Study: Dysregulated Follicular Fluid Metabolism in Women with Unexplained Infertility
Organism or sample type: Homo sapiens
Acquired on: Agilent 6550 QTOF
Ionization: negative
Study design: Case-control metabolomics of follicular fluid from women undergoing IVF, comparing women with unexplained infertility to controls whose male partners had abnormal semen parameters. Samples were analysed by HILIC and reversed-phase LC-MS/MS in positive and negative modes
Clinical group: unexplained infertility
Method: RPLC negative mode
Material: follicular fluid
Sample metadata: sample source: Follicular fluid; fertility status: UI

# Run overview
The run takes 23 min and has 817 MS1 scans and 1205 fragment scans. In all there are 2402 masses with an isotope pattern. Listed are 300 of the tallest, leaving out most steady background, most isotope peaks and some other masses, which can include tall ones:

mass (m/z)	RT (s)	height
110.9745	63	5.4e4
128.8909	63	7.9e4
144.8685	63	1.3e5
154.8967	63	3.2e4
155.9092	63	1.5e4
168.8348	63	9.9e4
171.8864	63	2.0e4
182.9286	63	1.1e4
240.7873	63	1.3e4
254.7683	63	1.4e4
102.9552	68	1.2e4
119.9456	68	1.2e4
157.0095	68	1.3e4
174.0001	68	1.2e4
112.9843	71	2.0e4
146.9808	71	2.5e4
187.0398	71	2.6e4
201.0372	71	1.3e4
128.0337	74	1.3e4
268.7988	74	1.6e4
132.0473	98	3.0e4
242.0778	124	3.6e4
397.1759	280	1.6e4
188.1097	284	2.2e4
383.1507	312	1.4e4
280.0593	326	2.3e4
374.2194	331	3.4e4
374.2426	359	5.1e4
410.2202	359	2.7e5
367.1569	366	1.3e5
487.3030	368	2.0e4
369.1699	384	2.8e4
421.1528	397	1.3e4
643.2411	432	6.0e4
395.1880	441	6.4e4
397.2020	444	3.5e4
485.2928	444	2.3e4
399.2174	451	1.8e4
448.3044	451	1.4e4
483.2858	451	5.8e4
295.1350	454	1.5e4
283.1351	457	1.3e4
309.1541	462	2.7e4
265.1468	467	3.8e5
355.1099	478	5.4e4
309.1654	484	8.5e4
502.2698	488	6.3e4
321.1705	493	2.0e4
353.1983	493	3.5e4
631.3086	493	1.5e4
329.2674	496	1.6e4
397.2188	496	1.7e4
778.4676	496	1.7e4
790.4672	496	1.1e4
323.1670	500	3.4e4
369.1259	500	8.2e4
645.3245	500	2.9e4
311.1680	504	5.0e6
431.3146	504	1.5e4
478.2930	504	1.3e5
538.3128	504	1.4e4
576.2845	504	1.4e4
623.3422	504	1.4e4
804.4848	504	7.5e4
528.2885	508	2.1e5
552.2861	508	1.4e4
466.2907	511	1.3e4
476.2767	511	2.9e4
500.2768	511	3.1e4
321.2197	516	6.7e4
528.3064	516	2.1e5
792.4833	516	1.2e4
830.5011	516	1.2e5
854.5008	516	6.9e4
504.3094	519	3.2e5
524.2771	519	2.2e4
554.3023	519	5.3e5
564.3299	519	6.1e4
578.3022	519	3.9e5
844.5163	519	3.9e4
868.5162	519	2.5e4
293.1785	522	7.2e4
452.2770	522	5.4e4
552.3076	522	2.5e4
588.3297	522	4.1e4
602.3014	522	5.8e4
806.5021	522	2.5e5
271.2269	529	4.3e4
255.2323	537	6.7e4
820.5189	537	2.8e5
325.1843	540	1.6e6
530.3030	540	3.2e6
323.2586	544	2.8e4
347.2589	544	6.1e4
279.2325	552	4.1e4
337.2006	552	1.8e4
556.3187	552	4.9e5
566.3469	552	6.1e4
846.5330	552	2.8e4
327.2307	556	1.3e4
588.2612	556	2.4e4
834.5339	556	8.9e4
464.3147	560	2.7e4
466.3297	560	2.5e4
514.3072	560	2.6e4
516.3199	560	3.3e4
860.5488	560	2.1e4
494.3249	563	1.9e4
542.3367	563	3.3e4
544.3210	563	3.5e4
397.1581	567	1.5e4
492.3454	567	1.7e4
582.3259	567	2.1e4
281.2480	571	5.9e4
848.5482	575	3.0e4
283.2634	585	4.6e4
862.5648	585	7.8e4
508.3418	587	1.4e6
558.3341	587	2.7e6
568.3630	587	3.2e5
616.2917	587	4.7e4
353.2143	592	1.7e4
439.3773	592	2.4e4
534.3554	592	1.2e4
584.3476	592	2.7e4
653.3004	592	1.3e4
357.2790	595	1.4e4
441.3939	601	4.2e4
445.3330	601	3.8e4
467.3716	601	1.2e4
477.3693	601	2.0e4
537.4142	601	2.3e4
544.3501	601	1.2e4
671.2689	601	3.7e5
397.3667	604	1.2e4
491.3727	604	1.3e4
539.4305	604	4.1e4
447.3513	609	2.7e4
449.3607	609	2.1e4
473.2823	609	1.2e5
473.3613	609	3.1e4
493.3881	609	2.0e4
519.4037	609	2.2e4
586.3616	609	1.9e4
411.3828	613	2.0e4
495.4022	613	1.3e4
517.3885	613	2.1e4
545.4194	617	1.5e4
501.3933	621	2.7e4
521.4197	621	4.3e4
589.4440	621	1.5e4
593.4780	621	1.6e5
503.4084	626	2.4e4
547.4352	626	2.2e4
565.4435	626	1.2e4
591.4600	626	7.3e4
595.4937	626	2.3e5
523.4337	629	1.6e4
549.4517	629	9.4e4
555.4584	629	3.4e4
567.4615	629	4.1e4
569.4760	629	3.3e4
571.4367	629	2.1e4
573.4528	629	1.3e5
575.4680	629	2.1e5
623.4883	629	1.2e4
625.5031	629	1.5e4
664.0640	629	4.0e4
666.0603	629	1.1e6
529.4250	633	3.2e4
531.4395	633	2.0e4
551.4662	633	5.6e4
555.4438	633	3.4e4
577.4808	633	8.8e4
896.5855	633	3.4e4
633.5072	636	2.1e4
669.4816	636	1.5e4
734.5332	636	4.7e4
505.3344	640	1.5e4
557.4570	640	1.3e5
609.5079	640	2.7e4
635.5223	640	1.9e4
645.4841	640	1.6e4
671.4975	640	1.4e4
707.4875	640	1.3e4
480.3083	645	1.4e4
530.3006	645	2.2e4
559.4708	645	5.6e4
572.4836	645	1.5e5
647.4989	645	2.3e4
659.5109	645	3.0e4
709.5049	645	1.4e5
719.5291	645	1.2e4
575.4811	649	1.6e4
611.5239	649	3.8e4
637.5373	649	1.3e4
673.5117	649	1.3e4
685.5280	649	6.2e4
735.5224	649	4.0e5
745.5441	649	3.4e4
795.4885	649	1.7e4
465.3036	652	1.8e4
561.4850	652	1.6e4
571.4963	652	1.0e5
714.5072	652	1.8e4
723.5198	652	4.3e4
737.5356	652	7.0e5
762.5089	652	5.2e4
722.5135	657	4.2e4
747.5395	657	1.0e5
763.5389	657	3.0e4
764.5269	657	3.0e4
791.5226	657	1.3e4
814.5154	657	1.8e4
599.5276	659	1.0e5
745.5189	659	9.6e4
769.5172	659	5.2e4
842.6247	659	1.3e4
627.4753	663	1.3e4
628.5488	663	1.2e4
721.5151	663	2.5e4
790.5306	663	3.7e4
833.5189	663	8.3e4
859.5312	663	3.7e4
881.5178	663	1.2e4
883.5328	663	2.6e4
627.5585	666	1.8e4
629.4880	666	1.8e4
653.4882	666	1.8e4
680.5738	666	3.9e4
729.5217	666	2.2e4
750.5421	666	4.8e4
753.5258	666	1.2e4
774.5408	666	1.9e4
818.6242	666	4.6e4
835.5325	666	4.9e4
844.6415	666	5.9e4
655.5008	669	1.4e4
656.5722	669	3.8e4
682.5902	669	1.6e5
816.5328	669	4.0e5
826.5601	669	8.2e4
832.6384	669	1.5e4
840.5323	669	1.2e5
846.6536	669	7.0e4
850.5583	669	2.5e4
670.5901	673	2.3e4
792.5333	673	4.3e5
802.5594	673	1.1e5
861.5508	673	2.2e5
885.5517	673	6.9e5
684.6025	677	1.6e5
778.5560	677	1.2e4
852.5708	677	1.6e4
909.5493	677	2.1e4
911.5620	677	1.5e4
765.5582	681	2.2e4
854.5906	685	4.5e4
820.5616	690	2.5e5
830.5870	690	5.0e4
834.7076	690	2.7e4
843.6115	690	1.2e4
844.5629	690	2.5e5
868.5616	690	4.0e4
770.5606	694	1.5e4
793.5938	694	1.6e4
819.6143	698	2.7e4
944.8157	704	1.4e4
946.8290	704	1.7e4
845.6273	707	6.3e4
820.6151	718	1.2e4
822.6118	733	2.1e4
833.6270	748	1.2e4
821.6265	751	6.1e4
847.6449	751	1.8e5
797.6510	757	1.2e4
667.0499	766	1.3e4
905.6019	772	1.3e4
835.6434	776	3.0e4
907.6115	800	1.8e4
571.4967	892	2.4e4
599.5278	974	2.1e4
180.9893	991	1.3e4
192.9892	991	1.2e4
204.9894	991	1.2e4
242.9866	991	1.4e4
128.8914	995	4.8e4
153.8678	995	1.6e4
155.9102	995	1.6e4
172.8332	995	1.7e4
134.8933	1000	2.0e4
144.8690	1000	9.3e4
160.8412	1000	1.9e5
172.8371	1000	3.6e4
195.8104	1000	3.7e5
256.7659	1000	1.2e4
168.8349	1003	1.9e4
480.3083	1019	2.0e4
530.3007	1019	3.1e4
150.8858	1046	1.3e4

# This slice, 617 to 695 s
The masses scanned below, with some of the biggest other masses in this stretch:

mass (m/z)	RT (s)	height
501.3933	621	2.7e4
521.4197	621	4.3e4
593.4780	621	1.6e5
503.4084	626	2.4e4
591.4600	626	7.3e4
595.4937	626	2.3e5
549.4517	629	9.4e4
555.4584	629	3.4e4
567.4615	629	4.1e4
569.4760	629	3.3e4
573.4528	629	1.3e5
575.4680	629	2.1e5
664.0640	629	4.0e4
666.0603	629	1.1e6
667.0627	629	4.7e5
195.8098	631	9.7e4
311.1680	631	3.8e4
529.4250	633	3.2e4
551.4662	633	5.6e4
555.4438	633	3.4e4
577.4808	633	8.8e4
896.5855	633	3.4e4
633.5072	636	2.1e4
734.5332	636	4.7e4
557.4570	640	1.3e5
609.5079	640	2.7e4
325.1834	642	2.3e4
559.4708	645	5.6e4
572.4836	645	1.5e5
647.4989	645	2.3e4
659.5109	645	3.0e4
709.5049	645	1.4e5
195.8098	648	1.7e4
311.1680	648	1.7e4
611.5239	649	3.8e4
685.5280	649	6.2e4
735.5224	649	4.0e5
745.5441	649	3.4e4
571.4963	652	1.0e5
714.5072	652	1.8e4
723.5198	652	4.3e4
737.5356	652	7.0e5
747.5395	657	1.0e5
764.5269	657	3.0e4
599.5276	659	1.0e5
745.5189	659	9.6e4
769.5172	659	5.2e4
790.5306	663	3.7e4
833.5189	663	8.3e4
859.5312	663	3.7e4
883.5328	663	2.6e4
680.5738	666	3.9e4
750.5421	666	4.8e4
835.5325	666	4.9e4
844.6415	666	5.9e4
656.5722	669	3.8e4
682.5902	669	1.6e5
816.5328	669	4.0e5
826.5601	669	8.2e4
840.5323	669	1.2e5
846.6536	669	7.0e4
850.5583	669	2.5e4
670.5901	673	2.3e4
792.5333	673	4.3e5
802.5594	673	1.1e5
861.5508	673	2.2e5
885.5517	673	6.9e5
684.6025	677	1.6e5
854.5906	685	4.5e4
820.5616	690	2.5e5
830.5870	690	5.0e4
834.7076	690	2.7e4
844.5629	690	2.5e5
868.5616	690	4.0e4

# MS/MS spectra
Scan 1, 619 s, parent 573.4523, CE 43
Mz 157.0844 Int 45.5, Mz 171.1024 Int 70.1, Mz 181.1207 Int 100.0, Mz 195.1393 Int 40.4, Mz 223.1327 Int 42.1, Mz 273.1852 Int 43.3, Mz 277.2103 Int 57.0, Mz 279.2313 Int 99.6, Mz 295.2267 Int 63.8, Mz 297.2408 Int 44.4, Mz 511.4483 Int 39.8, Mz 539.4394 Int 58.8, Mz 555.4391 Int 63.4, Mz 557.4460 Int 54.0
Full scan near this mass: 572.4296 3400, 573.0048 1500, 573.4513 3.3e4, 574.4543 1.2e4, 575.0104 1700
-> Ion formula probably C36H61O5-. This scan alone may not settle the call.

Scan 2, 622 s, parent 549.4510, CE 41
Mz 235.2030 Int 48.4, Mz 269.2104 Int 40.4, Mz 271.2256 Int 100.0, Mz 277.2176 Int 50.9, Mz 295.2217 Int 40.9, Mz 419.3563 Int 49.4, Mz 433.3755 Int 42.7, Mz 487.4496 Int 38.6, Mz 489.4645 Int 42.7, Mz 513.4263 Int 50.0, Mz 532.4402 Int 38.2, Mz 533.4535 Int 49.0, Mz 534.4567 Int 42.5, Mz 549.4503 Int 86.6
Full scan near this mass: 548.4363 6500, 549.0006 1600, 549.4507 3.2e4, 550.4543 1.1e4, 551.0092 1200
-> Ion formula probably C33H62N2O2P-. This scan alone may not settle the call.

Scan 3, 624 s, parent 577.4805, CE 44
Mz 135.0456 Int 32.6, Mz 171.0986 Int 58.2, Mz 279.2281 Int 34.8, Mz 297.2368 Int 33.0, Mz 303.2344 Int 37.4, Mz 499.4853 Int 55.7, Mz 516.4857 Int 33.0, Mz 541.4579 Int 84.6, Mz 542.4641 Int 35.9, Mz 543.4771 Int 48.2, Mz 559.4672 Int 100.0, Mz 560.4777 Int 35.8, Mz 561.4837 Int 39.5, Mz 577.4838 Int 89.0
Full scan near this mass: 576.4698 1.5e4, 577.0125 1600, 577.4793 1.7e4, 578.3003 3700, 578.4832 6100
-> Precursor loses H2O to 559.4672, 2 H2O to 541.4579. Formula: undetermined. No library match.

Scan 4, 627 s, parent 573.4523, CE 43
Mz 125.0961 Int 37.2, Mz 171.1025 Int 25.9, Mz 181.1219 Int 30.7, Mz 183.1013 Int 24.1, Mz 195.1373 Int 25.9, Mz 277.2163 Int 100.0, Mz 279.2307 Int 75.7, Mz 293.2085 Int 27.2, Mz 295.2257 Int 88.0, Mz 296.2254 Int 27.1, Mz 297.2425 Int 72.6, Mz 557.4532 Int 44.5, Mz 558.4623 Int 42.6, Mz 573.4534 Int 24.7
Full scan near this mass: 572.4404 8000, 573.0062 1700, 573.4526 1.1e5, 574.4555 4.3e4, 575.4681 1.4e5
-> Ion formula probably C36H61O5-. This scan alone may not settle the call. Estimated probability 0.71.
Annotated peaks: 573.4534 C36H61O5- (precursor); 297.2425 C18H33O3-; 295.2257 C18H31O3-; 293.2085 C18H29O3-; 279.2307 C18H31O2-; 277.2163 C18H29O2-; 195.1373 C12H19O2-; 183.1013 C10H15O3-; 181.1219 C11H17O2-; 125.0961 C8H13O-

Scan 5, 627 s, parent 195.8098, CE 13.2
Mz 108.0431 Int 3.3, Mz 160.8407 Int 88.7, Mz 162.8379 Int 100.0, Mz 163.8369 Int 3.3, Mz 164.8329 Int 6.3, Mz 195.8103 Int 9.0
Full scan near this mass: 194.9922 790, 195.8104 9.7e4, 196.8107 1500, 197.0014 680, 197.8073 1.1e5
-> Likely inorganic or metal-containing ion. Estimated probability 0.80.

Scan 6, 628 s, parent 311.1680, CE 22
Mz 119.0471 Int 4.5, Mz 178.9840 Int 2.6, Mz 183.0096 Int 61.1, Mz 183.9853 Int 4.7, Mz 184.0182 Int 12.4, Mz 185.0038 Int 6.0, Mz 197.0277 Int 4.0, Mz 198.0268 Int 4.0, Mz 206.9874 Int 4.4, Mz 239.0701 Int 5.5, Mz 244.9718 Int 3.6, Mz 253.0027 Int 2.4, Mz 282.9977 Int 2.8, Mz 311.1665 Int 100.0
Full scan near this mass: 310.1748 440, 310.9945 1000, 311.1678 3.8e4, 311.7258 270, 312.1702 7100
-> Likely formula C17H28O3S ([M-H]-, ion C17H27O3S-). Estimated probability 0.92. Likely class: Benzene and substituted derivatives. This scan alone may not settle the call.
Possible structures for C17H28O3S [M-H]- (probability): 0.05 4-undecan-3-ylbenzenesulfonic acid, CCCCCCCCC(CC)c1ccc(S(=O)(=O)O)cc1; 0.04 4-undecan-6-ylbenzenesulfonic acid, CCCCCC(CCCCC)c1ccc(S(=O)(=O)O)cc1; 0.03 C11-LAS, CCCCCCC(CCCC)c1ccc(S(=O)(=O)O)cc1; 0.03 4-undecan-4-ylbenzenesulfonic acid, CCCCCCCC(CCC)c1ccc(S(=O)(=O)O)cc1 (in silico); 0.85 other
Annotated peaks: 311.1665 C17H27O3S- (precursor); 184.0182 C8H8O3S-•; 183.0096 C8H7O3S- loss of C9H20

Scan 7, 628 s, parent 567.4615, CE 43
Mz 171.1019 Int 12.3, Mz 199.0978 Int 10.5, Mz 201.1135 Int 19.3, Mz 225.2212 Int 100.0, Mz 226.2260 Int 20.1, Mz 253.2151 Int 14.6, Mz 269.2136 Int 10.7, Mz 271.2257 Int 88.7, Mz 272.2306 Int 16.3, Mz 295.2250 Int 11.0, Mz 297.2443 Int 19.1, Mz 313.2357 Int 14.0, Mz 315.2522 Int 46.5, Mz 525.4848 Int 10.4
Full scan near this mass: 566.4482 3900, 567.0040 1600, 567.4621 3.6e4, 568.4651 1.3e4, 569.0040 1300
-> Ion formula probably C33H64N2O3P-. Another ion of the same compound would help confirm this.

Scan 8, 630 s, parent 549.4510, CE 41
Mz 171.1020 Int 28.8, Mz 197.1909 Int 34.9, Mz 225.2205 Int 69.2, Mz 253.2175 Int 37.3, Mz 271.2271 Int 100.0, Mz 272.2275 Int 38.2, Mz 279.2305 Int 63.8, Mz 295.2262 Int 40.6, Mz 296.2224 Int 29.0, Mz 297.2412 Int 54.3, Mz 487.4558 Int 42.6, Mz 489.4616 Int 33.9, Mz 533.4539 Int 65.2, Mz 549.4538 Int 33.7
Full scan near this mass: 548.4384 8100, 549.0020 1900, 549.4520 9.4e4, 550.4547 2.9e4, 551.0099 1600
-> Ion formula probably C33H62N2O2P-. This scan alone may not settle the call.

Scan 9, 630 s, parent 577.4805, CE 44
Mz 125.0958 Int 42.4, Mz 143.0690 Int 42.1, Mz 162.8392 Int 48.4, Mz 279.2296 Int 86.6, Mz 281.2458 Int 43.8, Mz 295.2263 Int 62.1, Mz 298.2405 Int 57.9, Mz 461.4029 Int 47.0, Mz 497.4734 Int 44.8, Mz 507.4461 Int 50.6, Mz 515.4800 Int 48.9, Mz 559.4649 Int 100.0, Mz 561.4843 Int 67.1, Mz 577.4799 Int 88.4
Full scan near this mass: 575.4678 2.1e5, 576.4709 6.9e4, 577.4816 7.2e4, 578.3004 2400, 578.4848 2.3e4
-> Ion formula probably C36H65O5-. This scan alone may not settle the call.

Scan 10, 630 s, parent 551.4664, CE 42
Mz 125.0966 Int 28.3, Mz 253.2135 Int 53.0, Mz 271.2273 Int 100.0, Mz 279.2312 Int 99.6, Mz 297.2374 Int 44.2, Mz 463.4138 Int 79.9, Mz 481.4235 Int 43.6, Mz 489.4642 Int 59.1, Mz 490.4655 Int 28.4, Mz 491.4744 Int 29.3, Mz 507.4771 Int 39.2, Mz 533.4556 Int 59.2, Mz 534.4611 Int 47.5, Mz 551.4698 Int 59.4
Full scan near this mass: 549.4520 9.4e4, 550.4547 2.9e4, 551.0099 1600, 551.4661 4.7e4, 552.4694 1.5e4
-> Precursor loses H2O to 533.4556, CO2 to 507.4771. Tentative formulas, best first: C33H64N2O2P- 0.10. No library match.

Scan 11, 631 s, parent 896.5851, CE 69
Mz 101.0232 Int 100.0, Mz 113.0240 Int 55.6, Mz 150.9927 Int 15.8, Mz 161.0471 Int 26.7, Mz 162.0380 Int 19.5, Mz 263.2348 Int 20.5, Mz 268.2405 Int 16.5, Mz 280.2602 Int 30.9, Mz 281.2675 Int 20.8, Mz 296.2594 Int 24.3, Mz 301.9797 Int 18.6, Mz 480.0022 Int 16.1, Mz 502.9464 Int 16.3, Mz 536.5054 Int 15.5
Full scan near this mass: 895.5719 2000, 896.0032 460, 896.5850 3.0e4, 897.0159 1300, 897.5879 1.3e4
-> Formula: undetermined. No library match.

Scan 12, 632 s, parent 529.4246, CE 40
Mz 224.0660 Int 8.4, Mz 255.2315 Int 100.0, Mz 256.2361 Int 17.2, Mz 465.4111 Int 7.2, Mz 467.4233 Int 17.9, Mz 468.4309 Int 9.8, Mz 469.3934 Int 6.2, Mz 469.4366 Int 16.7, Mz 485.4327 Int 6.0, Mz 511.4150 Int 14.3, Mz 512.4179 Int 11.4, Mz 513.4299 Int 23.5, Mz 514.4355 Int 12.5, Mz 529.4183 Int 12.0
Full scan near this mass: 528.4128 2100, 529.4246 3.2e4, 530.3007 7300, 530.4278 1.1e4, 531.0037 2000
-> Precursor loses H2O to 511.4150. Tentative formulas, best first: C34H57O4- 0.75. The first would be C34H58O4 as [M-H]-. Under C34H57O4-: assigned product ions: 485.4327 C33H57O2-, 467.4233 C33H55O-, 255.2315 C16H31O2-. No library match.

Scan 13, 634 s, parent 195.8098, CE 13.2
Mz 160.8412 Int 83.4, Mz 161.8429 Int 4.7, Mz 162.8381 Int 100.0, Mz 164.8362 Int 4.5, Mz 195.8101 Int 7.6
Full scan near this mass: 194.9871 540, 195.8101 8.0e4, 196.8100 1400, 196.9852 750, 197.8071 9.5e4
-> Likely inorganic or metal-containing ion. Estimated probability 0.80.

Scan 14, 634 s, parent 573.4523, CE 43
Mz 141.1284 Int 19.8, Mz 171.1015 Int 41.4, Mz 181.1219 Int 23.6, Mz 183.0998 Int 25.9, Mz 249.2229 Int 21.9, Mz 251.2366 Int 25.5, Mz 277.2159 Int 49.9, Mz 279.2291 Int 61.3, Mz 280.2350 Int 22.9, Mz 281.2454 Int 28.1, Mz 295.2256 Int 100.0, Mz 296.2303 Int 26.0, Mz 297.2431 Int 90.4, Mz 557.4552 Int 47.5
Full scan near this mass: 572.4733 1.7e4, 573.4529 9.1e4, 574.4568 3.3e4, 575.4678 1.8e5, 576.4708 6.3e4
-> Ion formula probably C36H61O5-. This scan alone may not settle the call.

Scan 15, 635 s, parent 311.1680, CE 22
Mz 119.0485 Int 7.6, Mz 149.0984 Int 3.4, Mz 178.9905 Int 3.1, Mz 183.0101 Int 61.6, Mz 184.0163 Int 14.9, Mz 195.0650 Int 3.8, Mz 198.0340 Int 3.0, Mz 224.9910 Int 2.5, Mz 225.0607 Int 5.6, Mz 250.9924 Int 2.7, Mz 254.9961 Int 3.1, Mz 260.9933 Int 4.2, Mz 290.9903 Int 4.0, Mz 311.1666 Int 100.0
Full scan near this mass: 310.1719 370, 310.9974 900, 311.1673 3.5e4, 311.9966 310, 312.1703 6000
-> Likely formula C17H28O3S ([M-H]-, ion C17H27O3S-). Estimated probability 0.91. Likely class: Benzene and substituted derivatives. This scan alone may not settle the call.
Possible structures for C17H28O3S [M-H]- (probability): 0.05 4-undecan-3-ylbenzenesulfonic acid, CCCCCCCCC(CC)c1ccc(S(=O)(=O)O)cc1; 0.04 4-undecan-6-ylbenzenesulfonic acid, CCCCCC(CCCCC)c1ccc(S(=O)(=O)O)cc1; 0.03 C11-LAS, CCCCCCC(CCCC)c1ccc(S(=O)(=O)O)cc1; 0.03 4-undecan-4-ylbenzenesulfonic acid, CCCCCCCC(CCC)c1ccc(S(=O)(=O)O)cc1 (in silico); 0.85 other
Annotated peaks: 311.1666 C17H27O3S- (precursor); 183.0101 C8H7O3S- loss of C9H20; 149.0984 C7H17OS- loss of C10H10O2; 119.0485 C8H7O- loss of C9H20O2S

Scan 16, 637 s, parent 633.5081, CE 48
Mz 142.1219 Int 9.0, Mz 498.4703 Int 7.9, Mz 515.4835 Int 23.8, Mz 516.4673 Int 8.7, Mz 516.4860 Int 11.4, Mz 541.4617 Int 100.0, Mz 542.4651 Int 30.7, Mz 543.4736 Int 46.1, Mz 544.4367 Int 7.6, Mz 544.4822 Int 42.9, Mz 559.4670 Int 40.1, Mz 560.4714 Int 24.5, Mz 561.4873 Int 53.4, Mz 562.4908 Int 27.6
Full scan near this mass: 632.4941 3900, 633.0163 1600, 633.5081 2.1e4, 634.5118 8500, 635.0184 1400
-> Ion formula probably C39H69O6-. Estimated probability 0.60.
Annotated peaks: 562.4908 C36H66O4-•; 561.4873 C36H65O4- loss of C3H4O2; 559.4670 C36H63O4- loss of C3H6O2; 544.4822 C36H64O3-•; 543.4736 C36H63O3- loss of C3H6O3

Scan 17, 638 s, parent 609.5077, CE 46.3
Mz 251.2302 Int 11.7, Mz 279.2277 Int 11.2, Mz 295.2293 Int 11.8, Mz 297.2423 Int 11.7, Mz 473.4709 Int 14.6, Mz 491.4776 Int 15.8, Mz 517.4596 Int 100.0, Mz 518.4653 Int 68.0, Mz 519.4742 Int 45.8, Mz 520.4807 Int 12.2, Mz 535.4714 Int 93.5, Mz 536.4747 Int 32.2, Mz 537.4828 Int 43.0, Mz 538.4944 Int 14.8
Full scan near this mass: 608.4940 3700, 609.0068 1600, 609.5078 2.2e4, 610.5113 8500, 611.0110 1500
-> Ion formula probably C37H69O6-. Estimated probability 0.60.
Annotated peaks: 537.4828 C34H65O4- loss of C3H4O2; 535.4714 C34H63O4- loss of C3H6O2; 519.4742 C34H63O3- loss of C3H6O3; 518.4653 C34H62O3-•; 517.4596 C34H61O3- loss of C3H8O3; 491.4776 C33H63O2- loss of C4H6O4; 473.4709 C33H61O- loss of C4H8O5; 297.2423 C18H33O3-

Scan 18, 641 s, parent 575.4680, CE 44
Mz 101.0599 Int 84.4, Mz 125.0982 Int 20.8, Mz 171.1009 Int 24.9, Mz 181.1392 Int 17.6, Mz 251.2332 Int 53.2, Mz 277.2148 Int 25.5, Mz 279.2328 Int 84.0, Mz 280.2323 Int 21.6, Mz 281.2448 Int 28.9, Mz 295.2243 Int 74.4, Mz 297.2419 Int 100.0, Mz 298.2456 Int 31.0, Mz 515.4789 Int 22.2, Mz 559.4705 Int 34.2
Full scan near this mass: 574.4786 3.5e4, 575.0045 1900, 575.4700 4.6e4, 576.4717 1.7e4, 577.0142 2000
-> Formula: undetermined. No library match.

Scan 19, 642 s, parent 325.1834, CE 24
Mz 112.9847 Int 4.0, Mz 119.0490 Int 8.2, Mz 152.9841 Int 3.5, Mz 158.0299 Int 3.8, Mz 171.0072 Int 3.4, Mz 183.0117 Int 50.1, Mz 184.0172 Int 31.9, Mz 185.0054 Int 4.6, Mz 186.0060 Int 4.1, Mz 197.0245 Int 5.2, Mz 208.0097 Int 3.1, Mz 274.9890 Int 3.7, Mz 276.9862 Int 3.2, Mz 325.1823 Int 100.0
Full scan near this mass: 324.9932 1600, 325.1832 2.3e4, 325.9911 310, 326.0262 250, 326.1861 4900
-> Likely formula C18H30O3S ([M-H]-, ion C18H29O3S-). Estimated probability 0.87. Likely class: Benzene and substituted derivatives.
Possible structures for C18H30O3S [M-H]- (probability): 0.25 Dodecylbenzenesulfonic acid, CCCCCCCCCCCCc1ccc(S(=O)(=O)O)cc1; 0.06 4-dodecan-3-ylbenzenesulfonic acid, CCCCCCCCCC(CC)c1ccc(S(=O)(=O)O)cc1; 0.03 2-dodecylbenzenesulfonic acid, CCCCCCCCCCCCc1ccccc1S(=O)(=O)O; 0.66 other
Annotated peaks: 325.1823 C18H29O3S- (precursor); 183.0117 C8H7O3S- loss of C10H22; 119.0490 C8H7O-

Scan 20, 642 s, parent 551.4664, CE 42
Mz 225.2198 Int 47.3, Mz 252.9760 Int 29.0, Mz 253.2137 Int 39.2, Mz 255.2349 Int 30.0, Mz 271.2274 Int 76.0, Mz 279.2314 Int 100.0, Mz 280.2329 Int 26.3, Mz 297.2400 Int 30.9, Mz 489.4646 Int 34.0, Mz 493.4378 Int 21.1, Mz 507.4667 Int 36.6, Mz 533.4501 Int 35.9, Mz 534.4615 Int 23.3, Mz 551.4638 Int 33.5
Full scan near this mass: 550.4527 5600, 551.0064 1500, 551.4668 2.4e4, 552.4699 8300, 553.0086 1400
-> Ion formula probably C34H63O5-. This scan alone may not settle the call. Much of the strong signal is not assigned to this ion.

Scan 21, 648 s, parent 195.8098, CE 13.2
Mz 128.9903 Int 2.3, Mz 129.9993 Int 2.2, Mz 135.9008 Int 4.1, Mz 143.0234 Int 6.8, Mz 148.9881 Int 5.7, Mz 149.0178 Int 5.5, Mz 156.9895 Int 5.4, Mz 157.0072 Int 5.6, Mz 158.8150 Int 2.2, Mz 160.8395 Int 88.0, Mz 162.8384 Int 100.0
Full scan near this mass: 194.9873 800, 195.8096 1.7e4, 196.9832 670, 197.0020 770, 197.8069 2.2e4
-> Likely inorganic or metal-containing ion. Estimated probability 0.80.

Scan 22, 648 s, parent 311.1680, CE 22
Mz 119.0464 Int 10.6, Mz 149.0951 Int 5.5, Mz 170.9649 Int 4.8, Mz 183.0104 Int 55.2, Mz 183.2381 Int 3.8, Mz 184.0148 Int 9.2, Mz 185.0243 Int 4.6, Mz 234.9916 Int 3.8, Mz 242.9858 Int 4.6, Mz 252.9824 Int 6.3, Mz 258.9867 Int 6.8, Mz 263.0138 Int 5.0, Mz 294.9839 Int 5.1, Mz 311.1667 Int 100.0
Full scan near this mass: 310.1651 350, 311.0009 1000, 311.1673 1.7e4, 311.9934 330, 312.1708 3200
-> Likely formula C17H28O3S ([M-H]-, ion C17H27O3S-). Estimated probability 0.90. Likely class: Benzene and substituted derivatives. This scan alone may not settle the call.
Possible structures for C17H28O3S [M-H]- (probability): 0.05 4-undecan-3-ylbenzenesulfonic acid, CCCCCCCCC(CC)c1ccc(S(=O)(=O)O)cc1; 0.04 4-undecan-6-ylbenzenesulfonic acid, CCCCCC(CCCCC)c1ccc(S(=O)(=O)O)cc1; 0.03 C11-LAS, CCCCCCC(CCCC)c1ccc(S(=O)(=O)O)cc1; 0.03 4-undecan-4-ylbenzenesulfonic acid, CCCCCCCC(CCC)c1ccc(S(=O)(=O)O)cc1 (in silico); 0.85 other
Annotated peaks: 311.1667 C17H27O3S- (precursor); 183.0104 C8H7O3S- loss of C9H20; 149.0951 C10H13O- loss of C7H14O2S

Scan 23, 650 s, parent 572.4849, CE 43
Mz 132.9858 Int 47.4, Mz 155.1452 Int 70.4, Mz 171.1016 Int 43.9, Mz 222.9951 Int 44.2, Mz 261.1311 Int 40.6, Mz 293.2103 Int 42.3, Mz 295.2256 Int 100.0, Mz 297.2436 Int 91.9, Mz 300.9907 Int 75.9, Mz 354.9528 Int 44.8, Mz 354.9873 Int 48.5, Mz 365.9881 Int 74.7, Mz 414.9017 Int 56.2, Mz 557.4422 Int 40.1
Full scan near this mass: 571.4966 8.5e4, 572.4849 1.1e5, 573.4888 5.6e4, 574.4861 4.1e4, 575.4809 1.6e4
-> Ion formula probably C33H66NO6-. Much of the strong signal is not assigned to this ion.

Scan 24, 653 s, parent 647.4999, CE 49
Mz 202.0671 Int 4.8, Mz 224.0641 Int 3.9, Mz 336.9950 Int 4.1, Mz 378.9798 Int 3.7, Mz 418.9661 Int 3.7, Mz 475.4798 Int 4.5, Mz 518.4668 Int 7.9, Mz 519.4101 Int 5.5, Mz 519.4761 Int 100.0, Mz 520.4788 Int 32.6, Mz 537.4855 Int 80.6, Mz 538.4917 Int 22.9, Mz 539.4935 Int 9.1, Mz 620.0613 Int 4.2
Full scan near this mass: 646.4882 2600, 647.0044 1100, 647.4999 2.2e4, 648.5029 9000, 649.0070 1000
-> Ion formula probably C37H72ClO6-. Another ion of the same compound would help confirm this. Estimated probability 0.57.
Annotated peaks: 537.4855 C34H65O4- loss of C3H7ClO2; 519.4761 C34H63O3-

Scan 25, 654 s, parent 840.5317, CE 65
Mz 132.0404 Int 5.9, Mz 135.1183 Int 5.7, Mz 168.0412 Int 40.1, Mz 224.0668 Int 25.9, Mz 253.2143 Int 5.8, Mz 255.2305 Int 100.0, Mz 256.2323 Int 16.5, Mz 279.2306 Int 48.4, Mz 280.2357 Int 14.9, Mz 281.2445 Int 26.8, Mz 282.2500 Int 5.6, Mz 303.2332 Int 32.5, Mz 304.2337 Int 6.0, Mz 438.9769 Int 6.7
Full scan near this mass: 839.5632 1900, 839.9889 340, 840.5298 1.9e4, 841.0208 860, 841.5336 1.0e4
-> Ion formula probably C45H79NO11P-. Estimated probability 0.53.
Annotated peaks: 279.2306 C18H31O2-; 255.2305 C16H31O2-; 253.2143 C16H29O2-; 224.0668 C7H15NO5P-; 168.0412 C4H11NO4P-

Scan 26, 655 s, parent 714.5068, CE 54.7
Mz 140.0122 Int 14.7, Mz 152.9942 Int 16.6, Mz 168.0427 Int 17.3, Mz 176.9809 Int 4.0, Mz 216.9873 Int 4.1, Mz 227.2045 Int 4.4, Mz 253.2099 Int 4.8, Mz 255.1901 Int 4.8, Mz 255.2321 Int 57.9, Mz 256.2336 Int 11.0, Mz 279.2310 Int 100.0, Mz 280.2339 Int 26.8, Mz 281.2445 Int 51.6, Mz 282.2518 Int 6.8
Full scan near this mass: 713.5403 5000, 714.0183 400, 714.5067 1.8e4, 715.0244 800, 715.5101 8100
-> phosphatidylethanolamine; PE 16:0_18:2; C39H74NO8P; [M-H]-.
Annotated peaks: 279.2310 C18H31O2-; 255.2321 C16H31O2-; 168.0427 C4H11NO4P-; 152.9942 C3H6O5P-

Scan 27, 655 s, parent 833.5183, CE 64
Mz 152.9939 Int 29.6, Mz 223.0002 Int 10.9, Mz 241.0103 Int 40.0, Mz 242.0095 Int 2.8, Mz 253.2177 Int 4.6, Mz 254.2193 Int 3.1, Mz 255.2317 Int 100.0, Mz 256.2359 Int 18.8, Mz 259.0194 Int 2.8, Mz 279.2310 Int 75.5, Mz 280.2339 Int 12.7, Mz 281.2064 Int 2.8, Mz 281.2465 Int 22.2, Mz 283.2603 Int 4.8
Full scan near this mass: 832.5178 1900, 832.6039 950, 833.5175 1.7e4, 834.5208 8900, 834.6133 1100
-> Likely formula C43H79O13P ([M-H]-, ion C43H78O13P-). Estimated probability 0.89. Likely class: Glycerophospholipids. This scan alone may not settle the call.
Annotated peaks: 283.2603 C18H35O2-; 281.2465 C18H33O2-; 279.2310 C18H31O2-; 255.2317 C16H31O2-; 241.0103 C6H10O8P-; 223.0002 C6H8O7P-; 152.9939 C3H6O5P-

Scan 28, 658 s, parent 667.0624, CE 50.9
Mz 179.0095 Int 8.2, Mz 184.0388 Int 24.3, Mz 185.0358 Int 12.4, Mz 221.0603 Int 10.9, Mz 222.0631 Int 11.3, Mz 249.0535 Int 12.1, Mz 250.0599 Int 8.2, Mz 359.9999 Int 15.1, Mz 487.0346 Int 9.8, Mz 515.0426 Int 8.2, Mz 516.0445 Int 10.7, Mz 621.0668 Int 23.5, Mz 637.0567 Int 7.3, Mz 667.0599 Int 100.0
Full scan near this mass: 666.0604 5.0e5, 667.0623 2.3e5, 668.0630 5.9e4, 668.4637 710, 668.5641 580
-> Tentative formulas, best first: C21H25N4O17P2- 0.17. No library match.

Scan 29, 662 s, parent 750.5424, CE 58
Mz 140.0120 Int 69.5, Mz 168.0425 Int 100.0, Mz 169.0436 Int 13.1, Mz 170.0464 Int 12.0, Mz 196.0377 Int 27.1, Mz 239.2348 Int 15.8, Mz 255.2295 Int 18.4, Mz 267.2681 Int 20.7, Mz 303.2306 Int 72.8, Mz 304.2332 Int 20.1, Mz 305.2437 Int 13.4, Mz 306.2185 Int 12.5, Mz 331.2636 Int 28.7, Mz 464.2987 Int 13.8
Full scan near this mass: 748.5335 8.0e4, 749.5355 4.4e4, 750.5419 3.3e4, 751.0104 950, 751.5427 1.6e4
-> A weak lead: PE O-38:5, C43H78NO7P, [M-H]-. This scan alone may not settle the call. Estimated probability 0.51.
Annotated peaks: 303.2306 C20H31O2-; 267.2681 C18H35O-; 255.2295 C16H31O2-; 239.2348 C16H31O-; 168.0425 C4H11NO4P-

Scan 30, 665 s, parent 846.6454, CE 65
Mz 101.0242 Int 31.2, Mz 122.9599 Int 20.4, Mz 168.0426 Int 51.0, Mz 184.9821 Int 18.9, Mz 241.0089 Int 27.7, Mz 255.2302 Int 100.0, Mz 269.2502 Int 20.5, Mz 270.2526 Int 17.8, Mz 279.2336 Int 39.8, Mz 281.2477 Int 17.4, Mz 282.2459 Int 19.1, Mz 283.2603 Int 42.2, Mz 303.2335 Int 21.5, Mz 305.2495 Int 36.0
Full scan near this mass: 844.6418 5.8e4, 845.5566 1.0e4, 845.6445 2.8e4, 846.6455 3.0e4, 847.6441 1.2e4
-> Formula: undetermined. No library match.

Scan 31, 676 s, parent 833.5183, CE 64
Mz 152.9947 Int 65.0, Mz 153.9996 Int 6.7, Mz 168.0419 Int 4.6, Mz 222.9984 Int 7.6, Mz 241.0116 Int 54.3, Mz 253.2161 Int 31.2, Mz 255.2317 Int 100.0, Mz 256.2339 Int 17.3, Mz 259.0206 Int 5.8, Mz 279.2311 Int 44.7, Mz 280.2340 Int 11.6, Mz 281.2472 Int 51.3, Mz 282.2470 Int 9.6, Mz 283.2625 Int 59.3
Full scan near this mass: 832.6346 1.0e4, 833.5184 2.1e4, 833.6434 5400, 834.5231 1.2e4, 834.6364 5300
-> Likely formula C43H79O13P ([M-H]-, ion C43H78O13P-). Estimated probability 0.89. Likely class: Glycerophospholipids. This scan alone may not settle the call.
Annotated peaks: 283.2625 C18H35O2-; 281.2472 C18H33O2-; 279.2311 C18H31O2-; 259.0206 C6H12O9P-; 255.2317 C16H31O2-; 253.2161 C16H29O2-; 222.9984 C6H8O7P-; 152.9947 C3H6O5P-

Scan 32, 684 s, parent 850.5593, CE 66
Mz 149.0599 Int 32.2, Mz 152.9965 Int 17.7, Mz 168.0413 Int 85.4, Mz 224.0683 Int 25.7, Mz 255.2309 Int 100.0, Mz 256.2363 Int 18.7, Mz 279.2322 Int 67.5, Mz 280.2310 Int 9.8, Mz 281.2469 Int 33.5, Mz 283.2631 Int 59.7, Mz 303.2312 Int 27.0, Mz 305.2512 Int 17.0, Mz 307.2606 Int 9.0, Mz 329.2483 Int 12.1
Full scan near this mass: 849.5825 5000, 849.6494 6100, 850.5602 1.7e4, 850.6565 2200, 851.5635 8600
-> Likely formula C46H80NO8P ([M+HCOO]-, ion C47H81NO10P-). This scan alone may not settle the call. Estimated probability 0.74.
Annotated peaks: 307.2606 C20H35O2-; 303.2312 C20H31O2-; 283.2631 C18H35O2-; 281.2469 C18H33O2-; 279.2322 C18H31O2-; 255.2309 C16H31O2-; 224.0683 C7H15NO5P-; 168.0413 C4H11NO4P-; 149.0599 C9H9O2-

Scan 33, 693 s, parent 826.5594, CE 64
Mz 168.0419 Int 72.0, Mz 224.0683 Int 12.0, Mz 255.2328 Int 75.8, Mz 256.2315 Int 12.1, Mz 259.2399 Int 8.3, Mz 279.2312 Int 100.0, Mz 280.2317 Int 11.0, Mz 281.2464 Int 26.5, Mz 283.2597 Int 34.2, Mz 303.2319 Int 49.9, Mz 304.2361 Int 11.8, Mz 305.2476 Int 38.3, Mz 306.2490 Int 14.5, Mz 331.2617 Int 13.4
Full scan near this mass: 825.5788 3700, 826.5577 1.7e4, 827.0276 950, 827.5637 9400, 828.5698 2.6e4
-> Ion formula probably C45H81NO10P-. Estimated probability 0.84.
Annotated peaks: 331.2617 C22H35O2-; 305.2476 C20H33O2-; 303.2319 C20H31O2-; 281.2464 C18H33O2-; 279.2312 C18H31O2-; 259.2399 C19H31-; 224.0683 C7H15NO5P-; 168.0419 C4H11NO4P-

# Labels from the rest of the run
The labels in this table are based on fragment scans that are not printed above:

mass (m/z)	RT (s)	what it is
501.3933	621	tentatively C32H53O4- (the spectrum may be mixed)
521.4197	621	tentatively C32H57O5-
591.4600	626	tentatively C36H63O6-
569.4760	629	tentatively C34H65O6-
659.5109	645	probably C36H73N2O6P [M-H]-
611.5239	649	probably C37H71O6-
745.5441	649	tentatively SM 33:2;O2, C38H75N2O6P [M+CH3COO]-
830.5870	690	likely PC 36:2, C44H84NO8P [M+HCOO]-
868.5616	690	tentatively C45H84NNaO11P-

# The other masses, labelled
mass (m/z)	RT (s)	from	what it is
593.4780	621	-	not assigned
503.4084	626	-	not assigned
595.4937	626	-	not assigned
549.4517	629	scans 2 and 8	tentatively C33H62N2O2P-
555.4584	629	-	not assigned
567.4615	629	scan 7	tentatively C33H64N2O3P-
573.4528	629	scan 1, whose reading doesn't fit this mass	not assigned
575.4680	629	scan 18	not assigned
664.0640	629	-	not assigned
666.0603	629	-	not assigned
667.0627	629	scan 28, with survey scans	probably an isotope peak of 666.0603
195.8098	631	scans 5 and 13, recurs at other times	probably an inorganic or metal-containing ion (perhaps background, or a peak's tail)
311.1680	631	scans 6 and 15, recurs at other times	probably C17H28O3S [M-H]- (perhaps background, or a peak's tail)
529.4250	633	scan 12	not assigned
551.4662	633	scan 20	tentatively C34H63O5- (the spectrum may be mixed)
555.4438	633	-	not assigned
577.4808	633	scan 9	tentatively C36H65O5-
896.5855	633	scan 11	not assigned
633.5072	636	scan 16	tentatively C39H69O6-
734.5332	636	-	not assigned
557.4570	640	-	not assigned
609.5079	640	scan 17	tentatively C37H69O6-
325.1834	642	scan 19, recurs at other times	probably C18H30O3S [M-H]- (perhaps background, or a peak's tail)
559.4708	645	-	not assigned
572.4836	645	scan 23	tentatively C33H66NO6- (the spectrum may be mixed)
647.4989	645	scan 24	tentatively C37H72ClO6-
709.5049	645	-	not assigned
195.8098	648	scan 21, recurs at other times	probably an inorganic or metal-containing ion (perhaps background, or a peak's tail)
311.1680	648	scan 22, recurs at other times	probably C17H28O3S [M-H]- (perhaps background, or a peak's tail)
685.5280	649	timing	probably [M-H]- of the molecule that gives 745.5441 (tentatively SM 33:2;O2)
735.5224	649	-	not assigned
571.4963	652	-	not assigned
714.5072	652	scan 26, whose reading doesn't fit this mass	not assigned
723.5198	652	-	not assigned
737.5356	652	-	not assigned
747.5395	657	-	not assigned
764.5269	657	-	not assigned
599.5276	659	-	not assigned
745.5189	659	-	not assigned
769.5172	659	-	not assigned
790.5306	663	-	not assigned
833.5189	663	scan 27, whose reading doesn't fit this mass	not assigned
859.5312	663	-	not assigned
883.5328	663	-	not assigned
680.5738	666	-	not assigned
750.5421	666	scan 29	tentatively PE O-38:5, C43H78NO7P [M-H]-
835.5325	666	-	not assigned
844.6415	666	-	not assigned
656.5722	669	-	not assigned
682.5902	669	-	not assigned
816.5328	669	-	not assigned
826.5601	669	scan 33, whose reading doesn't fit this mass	not assigned
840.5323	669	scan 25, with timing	tentatively C45H79NO11P-, though it may just be [M+Cl]- of the molecule that gives 850.5583 (C46H80NO8P)
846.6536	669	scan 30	not assigned
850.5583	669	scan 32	probably C46H80NO8P [M+HCOO]-
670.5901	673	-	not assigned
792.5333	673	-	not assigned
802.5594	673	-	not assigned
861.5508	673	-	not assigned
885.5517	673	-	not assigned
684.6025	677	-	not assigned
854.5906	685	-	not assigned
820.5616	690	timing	probably [M+Cl]- of the molecule that gives 830.5870 (likely PC 36:2)
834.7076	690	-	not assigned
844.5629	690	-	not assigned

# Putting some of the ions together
- At 649 s, 2 masses probably come from one molecule, tentatively SM 33:2;O2 (C38H75N2O6P): 745.5441 [M+CH3COO]- and 685.5280 [M-H]-.
- At 690 s, 2 masses probably come from one molecule, likely PC 36:2 (C44H84NO8P): 830.5870 [M+HCOO]- and 820.5616 [M+Cl]-.